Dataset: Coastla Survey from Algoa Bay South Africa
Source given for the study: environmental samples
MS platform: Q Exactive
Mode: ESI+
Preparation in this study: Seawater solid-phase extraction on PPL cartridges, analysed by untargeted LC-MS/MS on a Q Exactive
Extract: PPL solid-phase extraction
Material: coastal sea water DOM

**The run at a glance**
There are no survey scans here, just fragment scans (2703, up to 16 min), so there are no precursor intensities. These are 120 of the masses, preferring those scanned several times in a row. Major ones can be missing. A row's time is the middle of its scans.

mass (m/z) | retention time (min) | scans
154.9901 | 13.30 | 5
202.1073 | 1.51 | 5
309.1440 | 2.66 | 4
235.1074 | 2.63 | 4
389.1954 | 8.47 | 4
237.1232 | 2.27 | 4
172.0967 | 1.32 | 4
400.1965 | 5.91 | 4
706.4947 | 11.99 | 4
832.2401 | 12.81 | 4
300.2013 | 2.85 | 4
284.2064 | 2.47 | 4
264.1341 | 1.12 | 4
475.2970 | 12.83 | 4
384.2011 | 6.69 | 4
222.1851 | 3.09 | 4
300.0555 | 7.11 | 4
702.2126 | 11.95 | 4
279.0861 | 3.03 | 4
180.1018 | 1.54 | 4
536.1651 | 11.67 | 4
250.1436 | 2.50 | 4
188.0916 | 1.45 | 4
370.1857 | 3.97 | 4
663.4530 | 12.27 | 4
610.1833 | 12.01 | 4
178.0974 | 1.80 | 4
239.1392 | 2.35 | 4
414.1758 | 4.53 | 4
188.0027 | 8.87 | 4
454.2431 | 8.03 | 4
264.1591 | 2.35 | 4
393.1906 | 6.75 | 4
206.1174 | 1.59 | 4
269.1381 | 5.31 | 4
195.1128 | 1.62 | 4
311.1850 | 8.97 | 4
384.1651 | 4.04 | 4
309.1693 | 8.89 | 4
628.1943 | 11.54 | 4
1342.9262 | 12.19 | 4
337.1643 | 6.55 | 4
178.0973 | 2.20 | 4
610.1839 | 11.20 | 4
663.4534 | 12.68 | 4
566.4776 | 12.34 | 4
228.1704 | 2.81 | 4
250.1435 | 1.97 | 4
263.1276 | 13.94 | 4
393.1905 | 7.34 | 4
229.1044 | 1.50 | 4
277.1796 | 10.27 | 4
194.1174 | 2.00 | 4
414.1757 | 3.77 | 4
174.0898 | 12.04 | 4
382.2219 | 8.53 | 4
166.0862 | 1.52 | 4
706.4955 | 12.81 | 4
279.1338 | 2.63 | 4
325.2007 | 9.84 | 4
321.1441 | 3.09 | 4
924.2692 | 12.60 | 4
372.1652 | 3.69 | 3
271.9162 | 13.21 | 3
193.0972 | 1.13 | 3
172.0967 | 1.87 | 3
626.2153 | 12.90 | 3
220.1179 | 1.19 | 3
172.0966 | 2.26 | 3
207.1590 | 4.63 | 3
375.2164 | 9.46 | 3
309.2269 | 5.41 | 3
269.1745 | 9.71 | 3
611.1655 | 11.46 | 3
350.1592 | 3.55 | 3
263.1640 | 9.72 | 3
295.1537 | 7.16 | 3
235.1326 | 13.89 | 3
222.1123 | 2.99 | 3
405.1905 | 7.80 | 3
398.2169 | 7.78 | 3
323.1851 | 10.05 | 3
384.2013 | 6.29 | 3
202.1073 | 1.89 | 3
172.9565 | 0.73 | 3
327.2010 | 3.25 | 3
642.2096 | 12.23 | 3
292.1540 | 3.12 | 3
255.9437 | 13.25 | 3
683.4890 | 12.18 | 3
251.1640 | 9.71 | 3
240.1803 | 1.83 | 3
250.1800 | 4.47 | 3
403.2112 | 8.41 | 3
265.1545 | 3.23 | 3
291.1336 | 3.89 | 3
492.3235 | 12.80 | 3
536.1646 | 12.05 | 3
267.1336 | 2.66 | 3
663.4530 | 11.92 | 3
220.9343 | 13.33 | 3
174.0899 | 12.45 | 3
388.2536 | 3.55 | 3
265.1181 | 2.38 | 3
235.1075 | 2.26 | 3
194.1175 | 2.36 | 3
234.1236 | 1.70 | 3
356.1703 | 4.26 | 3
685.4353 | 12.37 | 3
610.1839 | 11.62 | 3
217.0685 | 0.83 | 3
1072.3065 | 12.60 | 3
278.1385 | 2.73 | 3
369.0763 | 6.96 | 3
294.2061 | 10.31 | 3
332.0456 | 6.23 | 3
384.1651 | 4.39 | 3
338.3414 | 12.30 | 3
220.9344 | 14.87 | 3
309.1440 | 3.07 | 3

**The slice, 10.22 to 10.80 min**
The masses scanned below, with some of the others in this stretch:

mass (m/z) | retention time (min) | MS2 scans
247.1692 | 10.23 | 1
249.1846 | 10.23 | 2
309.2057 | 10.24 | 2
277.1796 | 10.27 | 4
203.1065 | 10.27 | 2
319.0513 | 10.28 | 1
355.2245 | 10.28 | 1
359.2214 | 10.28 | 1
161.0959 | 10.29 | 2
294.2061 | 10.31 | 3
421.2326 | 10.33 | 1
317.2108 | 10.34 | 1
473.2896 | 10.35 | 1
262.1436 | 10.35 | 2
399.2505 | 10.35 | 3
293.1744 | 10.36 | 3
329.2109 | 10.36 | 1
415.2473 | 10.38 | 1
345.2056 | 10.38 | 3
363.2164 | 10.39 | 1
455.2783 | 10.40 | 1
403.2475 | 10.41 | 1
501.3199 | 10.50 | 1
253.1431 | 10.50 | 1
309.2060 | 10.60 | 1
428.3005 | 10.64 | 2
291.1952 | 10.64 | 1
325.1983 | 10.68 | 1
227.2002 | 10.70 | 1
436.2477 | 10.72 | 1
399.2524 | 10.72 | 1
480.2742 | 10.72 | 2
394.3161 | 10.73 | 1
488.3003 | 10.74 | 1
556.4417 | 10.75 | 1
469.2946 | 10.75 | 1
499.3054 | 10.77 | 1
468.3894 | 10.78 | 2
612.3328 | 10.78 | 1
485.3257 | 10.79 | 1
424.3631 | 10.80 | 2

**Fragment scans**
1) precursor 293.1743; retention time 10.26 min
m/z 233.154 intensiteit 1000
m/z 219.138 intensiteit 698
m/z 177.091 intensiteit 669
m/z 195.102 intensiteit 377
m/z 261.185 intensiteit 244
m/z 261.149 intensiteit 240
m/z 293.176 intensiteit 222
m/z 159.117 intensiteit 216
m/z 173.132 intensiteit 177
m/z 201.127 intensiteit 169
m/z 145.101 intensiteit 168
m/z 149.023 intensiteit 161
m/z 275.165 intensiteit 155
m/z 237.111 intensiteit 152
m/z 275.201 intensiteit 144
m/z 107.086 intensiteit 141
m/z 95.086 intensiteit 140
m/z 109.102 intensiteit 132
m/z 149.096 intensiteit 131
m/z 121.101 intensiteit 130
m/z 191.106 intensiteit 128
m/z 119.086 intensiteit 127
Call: Composition C17H25O4+; not identified further.
Annotated peaks:
  m/z 293.176 C17H25O4+ (precursor)
  m/z 275.165 C17H23O3+ (loss of H2O)
  m/z 261.149 C16H21O3+ (loss of CH4O)
  m/z 233.154 C15H21O2+ (loss of C2H4O2)
  m/z 219.138 C14H19O2+ (loss of C3H6O2)
  m/z 201.127 C14H17O+ (loss of C3H8O3)
  m/z 195.102 C11H15O3+ (loss of C6H10O)
  m/z 191.106 C12H15O2+ (loss of C5H10O2)
  m/z 177.091 C11H13O2+ (loss of C6H12O2)
  m/z 173.132 C13H17+ (loss of C4H8O4)
  m/z 149.023 C8H5O3+ (loss of C9H20O)
  m/z 119.086 C9H11+ (loss of C8H14O4)
  m/z 109.102 C8H13+ (loss of C9H12O4)
  m/z 107.086 C8H11+ (loss of C9H14O4)
  m/z 95.086 C7H11+ (loss of C10H14O4)

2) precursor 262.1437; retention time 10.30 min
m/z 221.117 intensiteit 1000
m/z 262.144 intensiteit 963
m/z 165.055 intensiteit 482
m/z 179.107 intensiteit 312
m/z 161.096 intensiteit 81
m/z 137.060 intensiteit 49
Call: Composition C15H20NO3+; not identified further.
Annotated peaks:
  m/z 262.144 C15H20NO3+ (precursor)
  m/z 221.117 C13H17O3+ (loss of C2H3N)
  m/z 179.107 C11H15O2+ (loss of C4H5NO)
  m/z 165.055 C9H9O3+ (loss of C6H11N)
  m/z 137.060 C8H9O2+ (loss of C7H11NO)

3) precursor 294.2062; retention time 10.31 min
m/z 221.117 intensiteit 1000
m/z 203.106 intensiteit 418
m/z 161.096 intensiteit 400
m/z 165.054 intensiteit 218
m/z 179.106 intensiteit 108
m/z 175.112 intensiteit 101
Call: Composition C17H28NO3+; not identified further. Likely class: Benzene and substituted derivatives.
Annotated peaks:
  m/z 221.117 C13H17O3+ (loss of C4H11N)
  m/z 179.106 C11H15O2+ (loss of C6H13NO)
  m/z 175.112 C12H15O+ (loss of C5H13NO2)
  m/z 165.054 C9H9O3+ (loss of C8H19N)

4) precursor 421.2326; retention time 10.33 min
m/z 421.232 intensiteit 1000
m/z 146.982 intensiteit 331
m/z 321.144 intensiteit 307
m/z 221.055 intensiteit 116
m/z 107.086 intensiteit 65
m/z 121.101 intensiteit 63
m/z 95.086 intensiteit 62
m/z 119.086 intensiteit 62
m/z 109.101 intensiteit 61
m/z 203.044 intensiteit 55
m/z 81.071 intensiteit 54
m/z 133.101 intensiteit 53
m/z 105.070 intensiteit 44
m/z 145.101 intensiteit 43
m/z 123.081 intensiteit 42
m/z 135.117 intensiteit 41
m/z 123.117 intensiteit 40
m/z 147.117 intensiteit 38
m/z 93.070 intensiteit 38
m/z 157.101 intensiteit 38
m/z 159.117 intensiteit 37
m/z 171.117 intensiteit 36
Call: Likely Tri(butoxyethyl)phosphate, CCCCOCCOP(=O)(OCCOCCCC)OCCOCCCC (C18H39O7P, [M+Na]+).
Chance of each structure for C18H39O7P [M+Na]+:
  Tri(butoxyethyl)phosphate, CCCCOCCOP(=O)(OCCOCCCC)OCCOCCCC: 78%
  tris(6-hydroxyhexyl) phosphate, O=P(OCCCCCCO)(OCCCCCCO)OCCCCCCO: 7%
  tris[2-(2-methylpropoxy)ethyl] phosphate, CC(C)COCCOP(=O)(OCCOCC(C)C)OCCOCC(C)C: 5%
  none of these: 10%
Annotated peaks:
  m/z 421.232 C18H39NaO7P+ (precursor)
  m/z 321.144 C12H27NaO6P+ (loss of C6H12O)
  m/z 221.055 C6H15NaO5P+
  m/z 203.044 C6H13NaO4P+
  m/z 171.117 C13H15+
  m/z 157.101 C12H13+
  m/z 147.117 C11H15+
  m/z 146.982 C2H5NaO4P+
  m/z 135.117 C10H15+
  m/z 123.117 C9H15+
  m/z 119.086 C9H11+
  m/z 109.101 C8H13+
  m/z 107.086 C8H11+
  m/z 105.070 C8H9+
  m/z 95.086 C7H11+
  m/z 93.070 C7H9+
  m/z 81.071 C6H9+

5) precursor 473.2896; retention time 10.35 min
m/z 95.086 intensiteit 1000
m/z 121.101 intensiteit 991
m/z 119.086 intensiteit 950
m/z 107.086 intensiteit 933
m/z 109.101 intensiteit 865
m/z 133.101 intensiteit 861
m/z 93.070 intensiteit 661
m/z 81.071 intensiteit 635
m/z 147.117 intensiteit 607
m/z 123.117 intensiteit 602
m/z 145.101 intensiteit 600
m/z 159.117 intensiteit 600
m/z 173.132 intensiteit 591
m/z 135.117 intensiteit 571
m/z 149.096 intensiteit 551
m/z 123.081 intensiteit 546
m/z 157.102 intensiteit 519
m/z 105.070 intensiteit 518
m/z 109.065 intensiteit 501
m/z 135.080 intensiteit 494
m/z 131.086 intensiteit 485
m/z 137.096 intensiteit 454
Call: Composition C28H41O6+; not identified further. This ion alone may not settle the call.
Annotated peaks:
  m/z 173.132 C13H17+
  m/z 157.102 C12H13+
  m/z 147.117 C11H15+
  m/z 137.096 C9H13O+
  m/z 135.117 C10H15+
  m/z 131.086 C10H11+
  m/z 123.117 C9H15+
  m/z 119.086 C9H11+
  m/z 109.101 C8H13+
  m/z 109.065 C7H9O+
  m/z 107.086 C8H11+
  m/z 105.070 C8H9+
  m/z 95.086 C7H11+
  m/z 93.070 C7H9+
  m/z 81.071 C6H9+

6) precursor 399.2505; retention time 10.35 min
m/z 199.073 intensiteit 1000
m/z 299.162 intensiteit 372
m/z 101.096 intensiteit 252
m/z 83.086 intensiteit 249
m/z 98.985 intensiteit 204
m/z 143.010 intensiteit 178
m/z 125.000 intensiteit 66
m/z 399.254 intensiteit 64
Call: Elutes with scan 4, and together they fit one molecule, C18H39O7P, as [M+Na]+ there and [M+H]+ here. C18H39O7P, seen as [M+H]+. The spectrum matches Tri(butoxyethyl)phosphate, CCCCOCCOP(=O)(OCCOCCCC)OCCOCCCC (MSI level 2).
Annotated peaks:
  m/z 399.254 C18H40O7P+ (precursor)
  m/z 299.162 C12H28O6P+ (loss of C6H12O)
  m/z 199.073 C6H16O5P+
  m/z 143.010 C2H8O5P+
  m/z 125.000 C2H6O4P+
  m/z 101.096 C6H13O+
  m/z 98.985 H4O4P+
  m/z 83.086 C6H11+

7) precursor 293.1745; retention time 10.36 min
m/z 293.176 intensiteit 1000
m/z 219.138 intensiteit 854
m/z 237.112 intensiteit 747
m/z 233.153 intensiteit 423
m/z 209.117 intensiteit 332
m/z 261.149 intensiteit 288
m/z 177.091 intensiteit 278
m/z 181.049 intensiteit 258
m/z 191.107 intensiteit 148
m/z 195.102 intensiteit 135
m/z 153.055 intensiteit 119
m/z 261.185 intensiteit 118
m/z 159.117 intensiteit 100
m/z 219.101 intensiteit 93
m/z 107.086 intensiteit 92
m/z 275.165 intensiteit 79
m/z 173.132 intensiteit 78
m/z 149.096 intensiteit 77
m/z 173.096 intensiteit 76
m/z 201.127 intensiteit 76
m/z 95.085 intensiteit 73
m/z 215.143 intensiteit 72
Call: Composition C17H25O4+; not identified further.
Annotated peaks:
  m/z 293.176 C17H25O4+ (precursor)
  m/z 275.165 C17H23O3+ (loss of H2O)
  m/z 261.149 C16H21O3+ (loss of CH4O)
  m/z 237.112 C13H17O4+ (loss of C4H8)
  m/z 233.153 C15H21O2+ (loss of C2H4O2)
  m/z 219.138 C14H19O2+ (loss of C3H6O2)
  m/z 219.101 C13H15O3+ (loss of C4H10O)
  m/z 215.143 C15H19O+ (loss of C2H6O3)
  m/z 209.117 C12H17O3+ (loss of C5H8O)
  m/z 201.127 C14H17O+ (loss of C3H8O3)
  m/z 195.102 C11H15O3+ (loss of C6H10O)
  m/z 191.107 C12H15O2+ (loss of C5H10O2)
  m/z 181.049 C9H9O4+ (loss of C8H16)
  m/z 177.091 C11H13O2+ (loss of C6H12O2)
  m/z 173.132 C13H17+ (loss of C4H8O4)
  m/z 153.055 C8H9O3+ (loss of C9H16O)
  m/z 107.086 C8H11+ (loss of C9H14O4)
  m/z 95.085 C7H11+ (loss of C10H14O4)

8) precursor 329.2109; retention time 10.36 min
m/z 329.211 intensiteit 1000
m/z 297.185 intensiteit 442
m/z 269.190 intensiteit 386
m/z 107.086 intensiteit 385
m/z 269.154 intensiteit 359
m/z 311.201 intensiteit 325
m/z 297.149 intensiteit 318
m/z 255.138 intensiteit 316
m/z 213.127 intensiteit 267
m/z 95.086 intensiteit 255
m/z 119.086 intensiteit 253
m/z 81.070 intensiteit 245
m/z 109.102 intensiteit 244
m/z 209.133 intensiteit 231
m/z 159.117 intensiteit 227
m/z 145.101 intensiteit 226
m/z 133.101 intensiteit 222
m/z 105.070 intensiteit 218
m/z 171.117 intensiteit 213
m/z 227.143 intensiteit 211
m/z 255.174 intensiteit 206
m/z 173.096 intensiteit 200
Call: Composition C21H29O3+; not identified further.
Annotated peaks:
  m/z 329.211 C21H29O3+ (precursor)
  m/z 311.201 C21H27O2+ (loss of H2O)
  m/z 297.185 C20H25O2+ (loss of CH4O)
  m/z 269.190 C19H25O+ (loss of C2H4O2)
  m/z 269.154 C18H21O2+ (loss of C3H8O)
  m/z 255.174 C18H23O+ (loss of C3H6O2)
  m/z 255.138 C17H19O2+ (loss of C4H10O)
  m/z 227.143 C16H19O+ (loss of C5H10O2)
  m/z 213.127 C15H17O+ (loss of C6H12O2)
  m/z 209.133 C16H17+ (loss of C5H12O3)
  m/z 171.117 C13H15+ (loss of C8H14O3)
  m/z 119.086 C9H11+
  m/z 109.102 C8H13+
  m/z 107.086 C8H11+
  m/z 105.070 C8H9+
  m/z 95.086 C7H11+
  m/z 81.070 C6H9+

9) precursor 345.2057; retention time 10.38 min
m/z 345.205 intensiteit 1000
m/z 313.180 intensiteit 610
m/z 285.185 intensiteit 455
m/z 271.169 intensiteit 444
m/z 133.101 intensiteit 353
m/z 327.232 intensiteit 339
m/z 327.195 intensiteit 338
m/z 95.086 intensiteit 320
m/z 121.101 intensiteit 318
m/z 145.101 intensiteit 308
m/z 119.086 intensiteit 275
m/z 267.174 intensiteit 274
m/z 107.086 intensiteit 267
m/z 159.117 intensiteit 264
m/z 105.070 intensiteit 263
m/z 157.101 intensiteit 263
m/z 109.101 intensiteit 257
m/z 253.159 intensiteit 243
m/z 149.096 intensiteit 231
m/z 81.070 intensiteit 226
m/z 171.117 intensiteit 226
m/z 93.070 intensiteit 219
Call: Composition C21H29O4+; not identified further.
Annotated peaks:
  m/z 345.205 C21H29O4+ (precursor)
  m/z 327.195 C21H27O3+ (loss of H2O)
  m/z 313.180 C20H25O3+ (loss of CH4O)
  m/z 285.185 C19H25O2+ (loss of C2H4O2)
  m/z 271.169 C18H23O2+ (loss of C3H6O2)
  m/z 267.174 C19H23O+ (loss of C2H6O3)
  m/z 253.159 C18H21O+ (loss of C3H8O3)
  m/z 171.117 C13H15+ (loss of C8H14O4)
  m/z 157.101 C12H13+ (loss of C9H16O4)
  m/z 119.086 C9H11+
  m/z 109.101 C8H13+
  m/z 107.086 C8H11+
  m/z 105.070 C8H9+
  m/z 95.086 C7H11+
  m/z 93.070 C7H9+
  m/z 81.070 C6H9+

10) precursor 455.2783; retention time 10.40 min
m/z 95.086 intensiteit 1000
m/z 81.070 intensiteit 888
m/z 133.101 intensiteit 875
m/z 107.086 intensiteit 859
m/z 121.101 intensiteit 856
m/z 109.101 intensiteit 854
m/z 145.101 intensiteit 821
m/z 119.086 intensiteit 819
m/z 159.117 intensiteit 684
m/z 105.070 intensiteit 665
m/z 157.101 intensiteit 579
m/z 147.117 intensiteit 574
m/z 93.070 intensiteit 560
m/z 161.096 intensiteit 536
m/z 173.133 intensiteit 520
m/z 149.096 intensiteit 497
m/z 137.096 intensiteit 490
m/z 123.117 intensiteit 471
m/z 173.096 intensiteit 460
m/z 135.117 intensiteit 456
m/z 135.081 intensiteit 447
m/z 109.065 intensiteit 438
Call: Level 3: related to the [M+H]+ ion of 5-[5-(acetyloxymethyl)-1,2,4a-trimethyl-7-oxo-3,4,8,8a-tetrahydro-2H-naphthalen-1-yl]-3-methylpentanoic acid, CC(=O)OCC1=CC(=O)CC2C1(C)CCC(C)C2(C)CCC(C)CC(=O)O, with +C6H4 (+76.0313 Da). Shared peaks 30, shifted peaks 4. Formula C28H38O5, [M+H]+. The scaffold is a hypothesis.
Annotated peaks:
  m/z 173.133 C13H17+
  m/z 157.101 C12H13+
  m/z 147.117 C11H15+
  m/z 135.117 C10H15+
  m/z 123.117 C9H15+
  m/z 119.086 C9H11+
  m/z 109.101 C8H13+
  m/z 109.065 C7H9O+
  m/z 107.086 C8H11+
  m/z 105.070 C8H9+
  m/z 95.086 C7H11+
  m/z 93.070 C7H9+
  m/z 81.070 C6H9+

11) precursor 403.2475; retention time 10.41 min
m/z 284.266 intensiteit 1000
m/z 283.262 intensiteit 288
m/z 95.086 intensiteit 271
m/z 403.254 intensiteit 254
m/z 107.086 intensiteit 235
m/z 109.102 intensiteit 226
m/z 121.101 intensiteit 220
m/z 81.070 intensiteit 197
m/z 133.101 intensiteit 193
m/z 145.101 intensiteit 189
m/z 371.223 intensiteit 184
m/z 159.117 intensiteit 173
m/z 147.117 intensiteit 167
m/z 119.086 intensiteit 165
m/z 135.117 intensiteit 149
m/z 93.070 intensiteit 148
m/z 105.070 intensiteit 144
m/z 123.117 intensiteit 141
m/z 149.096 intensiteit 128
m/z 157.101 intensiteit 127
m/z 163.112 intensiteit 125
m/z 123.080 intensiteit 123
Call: Likely formula C24H34O5 ([M+H]+, ion C24H35O5+).
Annotated peaks:
  m/z 371.223 C23H31O4+ (loss of CH4O)
  m/z 163.112 C11H15O+
  m/z 157.101 C12H13+
  m/z 147.117 C11H15+
  m/z 135.117 C10H15+
  m/z 123.117 C9H15+
  m/z 119.086 C9H11+
  m/z 109.102 C8H13+
  m/z 107.086 C8H11+
  m/z 105.070 C8H9+
  m/z 95.086 C7H11+
  m/z 93.070 C7H9+
  m/z 81.070 C6H9+

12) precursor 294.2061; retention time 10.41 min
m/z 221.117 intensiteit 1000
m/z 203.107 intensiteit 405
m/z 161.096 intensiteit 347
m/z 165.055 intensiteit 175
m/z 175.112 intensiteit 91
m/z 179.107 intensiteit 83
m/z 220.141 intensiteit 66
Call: Composition C17H28NO3+; not identified further.
Annotated peaks:
  m/z 221.117 C13H17O3+ (loss of C4H11N)
  m/z 179.107 C11H15O2+ (loss of C6H13NO)
  m/z 175.112 C12H15O+ (loss of C5H13NO2)
  m/z 165.055 C9H9O3+ (loss of C8H19N)

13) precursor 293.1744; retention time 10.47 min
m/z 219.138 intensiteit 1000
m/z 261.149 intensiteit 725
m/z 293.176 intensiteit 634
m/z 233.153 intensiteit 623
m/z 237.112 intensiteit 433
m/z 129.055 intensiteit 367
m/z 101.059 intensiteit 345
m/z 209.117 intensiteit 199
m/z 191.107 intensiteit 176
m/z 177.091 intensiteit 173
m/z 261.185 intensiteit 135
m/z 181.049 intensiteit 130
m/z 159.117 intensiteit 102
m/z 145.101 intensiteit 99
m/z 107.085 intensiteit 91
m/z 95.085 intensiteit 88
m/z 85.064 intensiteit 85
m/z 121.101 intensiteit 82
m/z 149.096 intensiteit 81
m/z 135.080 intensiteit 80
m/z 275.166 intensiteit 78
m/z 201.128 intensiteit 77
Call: Composition C17H25O4+; not identified further.
Annotated peaks:
  m/z 293.176 C17H25O4+ (precursor)
  m/z 261.149 C16H21O3+ (loss of CH4O)
  m/z 237.112 C13H17O4+ (loss of C4H8)
  m/z 233.153 C15H21O2+ (loss of C2H4O2)
  m/z 219.138 C14H19O2+ (loss of C3H6O2)
  m/z 209.117 C12H17O3+ (loss of C5H8O)
  m/z 201.128 C14H17O+ (loss of C3H8O3)
  m/z 191.107 C12H15O2+ (loss of C5H10O2)
  m/z 181.049 C9H9O4+ (loss of C8H16)
  m/z 177.091 C11H13O2+ (loss of C6H12O2)
  m/z 129.055 C6H9O3+ (loss of C11H16O)
  m/z 101.059 C5H9O2+ (loss of C12H16O2)
  m/z 95.085 C7H11+ (loss of C10H14O4)
  m/z 85.064 C5H9O+

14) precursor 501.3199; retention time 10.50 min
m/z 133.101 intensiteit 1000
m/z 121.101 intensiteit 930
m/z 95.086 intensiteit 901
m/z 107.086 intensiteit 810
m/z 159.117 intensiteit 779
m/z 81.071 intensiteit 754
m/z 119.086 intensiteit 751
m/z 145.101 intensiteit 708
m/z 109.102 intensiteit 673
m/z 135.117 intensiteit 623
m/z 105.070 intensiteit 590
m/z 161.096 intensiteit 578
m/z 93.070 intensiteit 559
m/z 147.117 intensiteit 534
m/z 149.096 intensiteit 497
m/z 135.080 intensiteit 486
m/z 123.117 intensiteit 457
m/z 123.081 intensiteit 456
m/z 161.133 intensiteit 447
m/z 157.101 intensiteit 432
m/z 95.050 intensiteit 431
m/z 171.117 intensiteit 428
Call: Composition C30H45O6+; not identified further.
Annotated peaks:
  m/z 171.117 C13H15+
  m/z 161.133 C12H17+
  m/z 157.101 C12H13+
  m/z 147.117 C11H15+
  m/z 135.117 C10H15+
  m/z 123.117 C9H15+
  m/z 119.086 C9H11+
  m/z 109.102 C8H13+
  m/z 107.086 C8H11+
  m/z 105.070 C8H9+
  m/z 95.086 C7H11+
  m/z 95.050 C6H7O+
  m/z 93.070 C7H9+
  m/z 81.071 C6H9+

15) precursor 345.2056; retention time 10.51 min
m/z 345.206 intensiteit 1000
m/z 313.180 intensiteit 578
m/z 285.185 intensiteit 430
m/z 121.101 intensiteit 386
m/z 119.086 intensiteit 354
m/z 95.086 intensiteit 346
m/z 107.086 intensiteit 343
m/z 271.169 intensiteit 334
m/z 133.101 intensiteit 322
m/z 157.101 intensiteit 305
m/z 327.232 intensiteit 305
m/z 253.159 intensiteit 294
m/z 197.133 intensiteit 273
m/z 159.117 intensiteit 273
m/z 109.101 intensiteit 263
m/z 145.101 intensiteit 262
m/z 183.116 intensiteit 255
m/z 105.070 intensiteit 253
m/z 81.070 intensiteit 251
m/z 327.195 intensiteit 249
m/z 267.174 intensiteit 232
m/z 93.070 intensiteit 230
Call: Composition C21H29O4+; not identified further.
Annotated peaks:
  m/z 345.206 C21H29O4+ (precursor)
  m/z 327.195 C21H27O3+ (loss of H2O)
  m/z 313.180 C20H25O3+ (loss of CH4O)
  m/z 285.185 C19H25O2+ (loss of C2H4O2)
  m/z 271.169 C18H23O2+ (loss of C3H6O2)
  m/z 267.174 C19H23O+ (loss of C2H6O3)
  m/z 253.159 C18H21O+ (loss of C3H8O3)
  m/z 197.133 C15H17+ (loss of C6H12O4)
  m/z 183.116 C14H15+ (loss of C7H14O4)
  m/z 157.101 C12H13+ (loss of C9H16O4)
  m/z 119.086 C9H11+
  m/z 109.101 C8H13+
  m/z 107.086 C8H11+
  m/z 105.070 C8H9+
  m/z 95.086 C7H11+
  m/z 93.070 C7H9+
  m/z 81.070 C6H9+

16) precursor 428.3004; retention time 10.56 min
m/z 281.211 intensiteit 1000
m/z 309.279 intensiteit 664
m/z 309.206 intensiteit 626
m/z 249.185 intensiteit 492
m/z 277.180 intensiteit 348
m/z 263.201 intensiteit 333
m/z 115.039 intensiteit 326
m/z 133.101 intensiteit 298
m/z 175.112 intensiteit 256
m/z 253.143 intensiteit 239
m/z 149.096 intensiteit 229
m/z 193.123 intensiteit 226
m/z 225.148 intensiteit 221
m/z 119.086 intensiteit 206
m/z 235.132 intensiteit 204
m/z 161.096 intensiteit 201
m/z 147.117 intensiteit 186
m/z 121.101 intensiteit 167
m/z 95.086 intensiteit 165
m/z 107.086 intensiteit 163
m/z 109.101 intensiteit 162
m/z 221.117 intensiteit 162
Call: Likely formula C23H38O6 ([M+NH4]+, ion C23H42NO6+).
Annotated peaks:
  m/z 309.279 C20H37O2+ (loss of C3H5NO4)
  m/z 309.206 C18H29O4+ (loss of C5H13NO2)
  m/z 281.211 C17H29O3+ (loss of C6H13NO3)
  m/z 263.201 C17H27O2+ (loss of C6H15NO4)
  m/z 253.143 C14H21O4+ (loss of C9H21NO2)
  m/z 249.185 C16H25O2+ (loss of C7H17NO4)
  m/z 235.132 C14H19O3+
  m/z 225.148 C13H21O3+
  m/z 221.117 C13H17O3+
  m/z 193.123 C12H17O2+
  m/z 175.112 C12H15O+
  m/z 147.117 C11H15+
  m/z 119.086 C9H11+
  m/z 115.039 C5H7O3+
  m/z 109.101 C8H13+
  m/z 107.086 C8H11+
  m/z 95.086 C7H11+

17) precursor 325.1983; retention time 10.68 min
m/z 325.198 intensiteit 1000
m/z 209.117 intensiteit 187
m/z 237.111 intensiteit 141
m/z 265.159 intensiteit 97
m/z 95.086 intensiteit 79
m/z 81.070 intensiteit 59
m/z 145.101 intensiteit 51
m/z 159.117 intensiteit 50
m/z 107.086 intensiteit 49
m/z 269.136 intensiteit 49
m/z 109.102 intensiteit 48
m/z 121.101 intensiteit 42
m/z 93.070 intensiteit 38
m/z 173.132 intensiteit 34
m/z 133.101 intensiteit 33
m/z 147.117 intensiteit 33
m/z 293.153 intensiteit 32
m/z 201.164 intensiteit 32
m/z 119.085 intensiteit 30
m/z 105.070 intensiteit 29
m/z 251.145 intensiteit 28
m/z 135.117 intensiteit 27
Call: Ion formula probably C16H30NaO5+. A better scan would help confirm this.
Annotated peaks:
  m/z 325.198 C16H30NaO5+ (precursor)
  m/z 269.136 C12H22NaO5+ (loss of C4H8)
  m/z 201.164 C15H21+
  m/z 173.132 C13H17+
  m/z 147.117 C11H15+
  m/z 135.117 C10H15+
  m/z 119.085 C9H11+
  m/z 109.102 C8H13+
  m/z 107.086 C8H11+
  m/z 105.070 C8H9+
  m/z 95.086 C7H11+
  m/z 93.070 C7H9+
  m/z 81.070 C6H9+

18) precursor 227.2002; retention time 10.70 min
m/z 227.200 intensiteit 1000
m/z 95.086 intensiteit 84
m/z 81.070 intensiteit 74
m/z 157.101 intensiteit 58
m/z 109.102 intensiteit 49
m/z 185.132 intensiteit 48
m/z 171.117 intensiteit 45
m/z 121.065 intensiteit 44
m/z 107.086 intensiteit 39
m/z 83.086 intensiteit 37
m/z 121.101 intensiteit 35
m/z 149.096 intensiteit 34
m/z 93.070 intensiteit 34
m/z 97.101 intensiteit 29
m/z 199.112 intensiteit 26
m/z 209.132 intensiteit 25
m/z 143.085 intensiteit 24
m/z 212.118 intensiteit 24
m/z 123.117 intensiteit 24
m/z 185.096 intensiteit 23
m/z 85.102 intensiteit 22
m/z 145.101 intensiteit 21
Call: Ion formula probably C14H27O2+.

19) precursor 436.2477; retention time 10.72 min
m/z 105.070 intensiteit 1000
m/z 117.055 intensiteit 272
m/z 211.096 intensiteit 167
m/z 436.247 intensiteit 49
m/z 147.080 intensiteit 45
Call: Composition C27H34NO4+; not identified further.
Annotated peaks:
  m/z 436.247 C27H34NO4+ (precursor)
  m/z 211.096 C11H15O4+
  m/z 147.080 C10H11O+
  m/z 117.055 C5H9O3+
  m/z 105.070 C8H9+

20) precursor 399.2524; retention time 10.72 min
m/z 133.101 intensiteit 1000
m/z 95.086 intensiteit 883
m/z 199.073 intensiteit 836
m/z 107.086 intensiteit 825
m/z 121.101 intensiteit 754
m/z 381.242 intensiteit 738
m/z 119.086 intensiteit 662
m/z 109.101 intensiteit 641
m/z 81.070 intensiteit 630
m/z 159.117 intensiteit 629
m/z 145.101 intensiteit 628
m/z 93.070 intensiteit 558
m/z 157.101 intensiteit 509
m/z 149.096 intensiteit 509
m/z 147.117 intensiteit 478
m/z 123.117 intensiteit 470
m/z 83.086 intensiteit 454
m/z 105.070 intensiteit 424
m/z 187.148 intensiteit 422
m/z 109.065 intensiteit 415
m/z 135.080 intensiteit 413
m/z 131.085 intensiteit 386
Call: Composition C25H35O4+; not identified further.
Annotated peaks:
  m/z 381.242 C25H33O3+ (loss of H2O)
  m/z 187.148 C14H19+
  m/z 157.101 C12H13+
  m/z 147.117 C11H15+
  m/z 131.085 C10H11+
  m/z 123.117 C9H15+
  m/z 119.086 C9H11+
  m/z 109.101 C8H13+
  m/z 109.065 C7H9O+
  m/z 107.086 C8H11+
  m/z 105.070 C8H9+
  m/z 95.086 C7H11+
  m/z 93.070 C7H9+
  m/z 83.086 C6H11+
  m/z 81.070 C6H9+

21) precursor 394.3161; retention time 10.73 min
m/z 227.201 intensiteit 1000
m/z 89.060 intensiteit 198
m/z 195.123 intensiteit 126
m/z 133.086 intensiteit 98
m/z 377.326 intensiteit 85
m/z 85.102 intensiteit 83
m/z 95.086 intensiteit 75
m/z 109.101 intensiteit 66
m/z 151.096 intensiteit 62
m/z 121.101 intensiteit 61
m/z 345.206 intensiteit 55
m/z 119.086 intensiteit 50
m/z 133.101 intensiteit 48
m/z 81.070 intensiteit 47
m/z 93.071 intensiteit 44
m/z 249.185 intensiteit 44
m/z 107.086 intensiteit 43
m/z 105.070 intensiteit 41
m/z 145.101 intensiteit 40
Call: Composition C20H44NO6+; not identified further. Some main peaks are unassigned, so the spectrum may be mixed.

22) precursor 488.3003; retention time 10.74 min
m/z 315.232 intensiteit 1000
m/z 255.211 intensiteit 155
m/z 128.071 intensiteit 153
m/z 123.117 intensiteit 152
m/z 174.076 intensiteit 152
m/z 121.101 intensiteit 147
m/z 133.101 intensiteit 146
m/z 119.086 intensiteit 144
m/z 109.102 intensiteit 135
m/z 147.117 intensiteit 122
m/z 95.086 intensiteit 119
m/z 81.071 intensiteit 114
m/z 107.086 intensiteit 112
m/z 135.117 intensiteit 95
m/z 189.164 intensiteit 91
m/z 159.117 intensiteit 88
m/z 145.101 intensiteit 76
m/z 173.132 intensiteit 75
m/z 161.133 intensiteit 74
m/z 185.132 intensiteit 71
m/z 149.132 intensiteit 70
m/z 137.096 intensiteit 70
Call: Composition C28H42NO6+; not identified further.
Annotated peaks:
  m/z 315.232 C21H31O2+ (loss of C7H11NO4)
  m/z 255.211 C19H27+
  m/z 189.164 C14H21+
  m/z 185.132 C14H17+
  m/z 174.076 C7H12NO4+
  m/z 173.132 C13H17+
  m/z 161.133 C12H17+
  m/z 149.132 C11H17+
  m/z 147.117 C11H15+
  m/z 137.096 C9H13O+
  m/z 135.117 C10H15+
  m/z 128.071 C6H10NO2+
  m/z 123.117 C9H15+
  m/z 119.086 C9H11+
  m/z 109.102 C8H13+
  m/z 107.086 C8H11+
  m/z 95.086 C7H11+
  m/z 81.071 C6H9+

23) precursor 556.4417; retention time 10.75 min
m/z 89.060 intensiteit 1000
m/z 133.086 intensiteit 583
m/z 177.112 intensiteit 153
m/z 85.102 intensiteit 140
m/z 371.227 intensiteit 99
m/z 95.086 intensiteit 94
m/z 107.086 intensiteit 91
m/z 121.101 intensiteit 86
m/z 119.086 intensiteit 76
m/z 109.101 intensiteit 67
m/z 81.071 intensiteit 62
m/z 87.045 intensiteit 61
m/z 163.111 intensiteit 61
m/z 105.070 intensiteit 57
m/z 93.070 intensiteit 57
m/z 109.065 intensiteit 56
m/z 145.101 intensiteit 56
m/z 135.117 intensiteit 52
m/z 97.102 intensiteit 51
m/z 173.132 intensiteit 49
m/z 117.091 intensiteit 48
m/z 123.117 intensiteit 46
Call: Likely formula C28H58O9 ([M+NH4]+, ion C28H62NO9+).
Chance of each structure for C28H58O9 [M+NH4]+:
  Octaethylene glycol monododecyl ether, CCCCCCCCCCCCOCCOCCOCCOCCOCCOCCOCCOCCO: 50%
  none of these: 50%
Annotated peaks:
  m/z 371.227 C16H35O9+ (loss of C12H27N)
  m/z 177.112 C8H17O4+
  m/z 173.132 C13H17+
  m/z 163.111 C11H15O+
  m/z 135.117 C10H15+
  m/z 123.117 C9H15+
  m/z 119.086 C9H11+
  m/z 117.091 C6H13O2+
  m/z 109.101 C8H13+
  m/z 109.065 C7H9O+
  m/z 107.086 C8H11+
  m/z 105.070 C8H9+
  m/z 97.102 C7H13+
  m/z 95.086 C7H11+
  m/z 93.070 C7H9+
  m/z 89.060 C4H9O2+
  m/z 87.045 C4H7O2+
  m/z 85.102 C6H13+
  m/z 81.071 C6H9+

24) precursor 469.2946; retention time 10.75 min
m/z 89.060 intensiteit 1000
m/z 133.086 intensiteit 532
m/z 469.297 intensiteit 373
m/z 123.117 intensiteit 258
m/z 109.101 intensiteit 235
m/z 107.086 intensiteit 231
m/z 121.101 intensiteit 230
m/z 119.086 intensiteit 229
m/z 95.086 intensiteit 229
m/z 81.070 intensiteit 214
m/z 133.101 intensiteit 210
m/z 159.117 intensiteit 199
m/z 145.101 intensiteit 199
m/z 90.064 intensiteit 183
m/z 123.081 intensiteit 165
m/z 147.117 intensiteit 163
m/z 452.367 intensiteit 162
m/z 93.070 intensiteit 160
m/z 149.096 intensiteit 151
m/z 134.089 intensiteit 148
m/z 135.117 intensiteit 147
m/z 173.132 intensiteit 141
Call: Ion formula probably C29H41O5+.
Annotated peaks:
  m/z 469.297 C29H41O5+ (precursor)
  m/z 173.132 C13H17+
  m/z 147.117 C11H15+
  m/z 135.117 C10H15+
  m/z 123.117 C9H15+
  m/z 119.086 C9H11+
  m/z 109.101 C8H13+
  m/z 107.086 C8H11+
  m/z 95.086 C7H11+
  m/z 93.070 C7H9+
  m/z 81.070 C6H9+

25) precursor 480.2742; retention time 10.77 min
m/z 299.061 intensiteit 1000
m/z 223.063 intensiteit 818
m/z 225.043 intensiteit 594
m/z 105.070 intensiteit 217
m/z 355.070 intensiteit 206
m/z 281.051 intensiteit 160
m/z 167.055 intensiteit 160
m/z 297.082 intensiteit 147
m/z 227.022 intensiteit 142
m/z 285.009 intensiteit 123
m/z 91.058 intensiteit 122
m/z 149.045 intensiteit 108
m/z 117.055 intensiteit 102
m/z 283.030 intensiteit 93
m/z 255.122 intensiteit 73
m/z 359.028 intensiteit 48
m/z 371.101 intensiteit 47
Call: Fragments with one fitting formula: 149.045 C5H9O5+, 117.055 C5H9O3+, 105.070 C8H9+. No formula scored well. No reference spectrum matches.

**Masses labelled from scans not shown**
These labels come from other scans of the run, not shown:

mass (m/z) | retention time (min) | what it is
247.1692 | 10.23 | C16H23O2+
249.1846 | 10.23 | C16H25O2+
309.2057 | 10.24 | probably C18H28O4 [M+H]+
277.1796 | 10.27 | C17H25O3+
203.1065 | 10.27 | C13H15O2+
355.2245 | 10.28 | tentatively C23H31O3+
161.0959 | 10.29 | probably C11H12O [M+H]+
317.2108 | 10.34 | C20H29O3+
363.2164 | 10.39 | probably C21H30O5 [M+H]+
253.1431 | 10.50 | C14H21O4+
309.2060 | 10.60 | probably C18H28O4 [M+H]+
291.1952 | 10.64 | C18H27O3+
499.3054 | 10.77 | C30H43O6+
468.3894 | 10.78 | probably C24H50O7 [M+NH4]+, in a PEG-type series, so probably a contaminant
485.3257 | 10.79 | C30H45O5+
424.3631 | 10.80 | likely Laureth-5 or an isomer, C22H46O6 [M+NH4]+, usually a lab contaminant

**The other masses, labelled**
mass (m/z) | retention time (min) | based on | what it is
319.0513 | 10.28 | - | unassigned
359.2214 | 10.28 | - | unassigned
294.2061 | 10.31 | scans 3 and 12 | C17H28NO3+
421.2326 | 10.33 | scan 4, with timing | probably [M+Na]+ of the molecule that gives 399.2505 (putatively Tri(butoxyethyl)phosphate), usually a lab contaminant
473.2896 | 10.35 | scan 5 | probably C28H41O6+
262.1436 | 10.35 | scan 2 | C15H20NO3+
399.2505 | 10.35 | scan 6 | putatively Tri(butoxyethyl)phosphate, C18H39O7P [M+H]+, usually a lab contaminant
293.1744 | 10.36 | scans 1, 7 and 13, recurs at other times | C17H25O4+ (perhaps background, or a peak's tail)
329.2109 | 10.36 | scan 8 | C21H29O3+
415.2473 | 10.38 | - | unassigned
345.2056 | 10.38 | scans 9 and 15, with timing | probably [M+H-H2O]+ of the molecule that gives 363.2164 (C21H30O5)
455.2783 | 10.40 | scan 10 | probably C28H38O5 [M+H]+
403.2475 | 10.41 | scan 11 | probably C24H34O5 [M+H]+
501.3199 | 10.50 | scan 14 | C30H45O6+
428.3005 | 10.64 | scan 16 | probably C23H38O6 [M+NH4]+
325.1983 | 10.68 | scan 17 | tentatively C16H30NaO5+
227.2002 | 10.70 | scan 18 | tentatively C14H27O2+
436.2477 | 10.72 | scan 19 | C27H34NO4+
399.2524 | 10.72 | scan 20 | C25H35O4+
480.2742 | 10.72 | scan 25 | unassigned
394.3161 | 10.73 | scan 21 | probably C20H44NO6+ (the spectrum may be mixed)
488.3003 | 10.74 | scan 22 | C28H42NO6+
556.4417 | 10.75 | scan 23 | probably C28H58O9 [M+NH4]+, in a PEG-type series, so probably a contaminant
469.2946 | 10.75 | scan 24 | tentatively C29H41O5+
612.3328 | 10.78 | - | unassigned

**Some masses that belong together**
- At 10.35 min, 2 masses probably come from one molecule, putatively Tri(butoxyethyl)phosphate (C18H39O7P), usually a lab contaminant: 399.2505 [M+H]+ and 421.2326 [M+Na]+.
- At 10.39 min, 2 masses probably come from one molecule, C21H30O5: 363.2164 [M+H]+ and 345.2056 [M+H-H2O]+.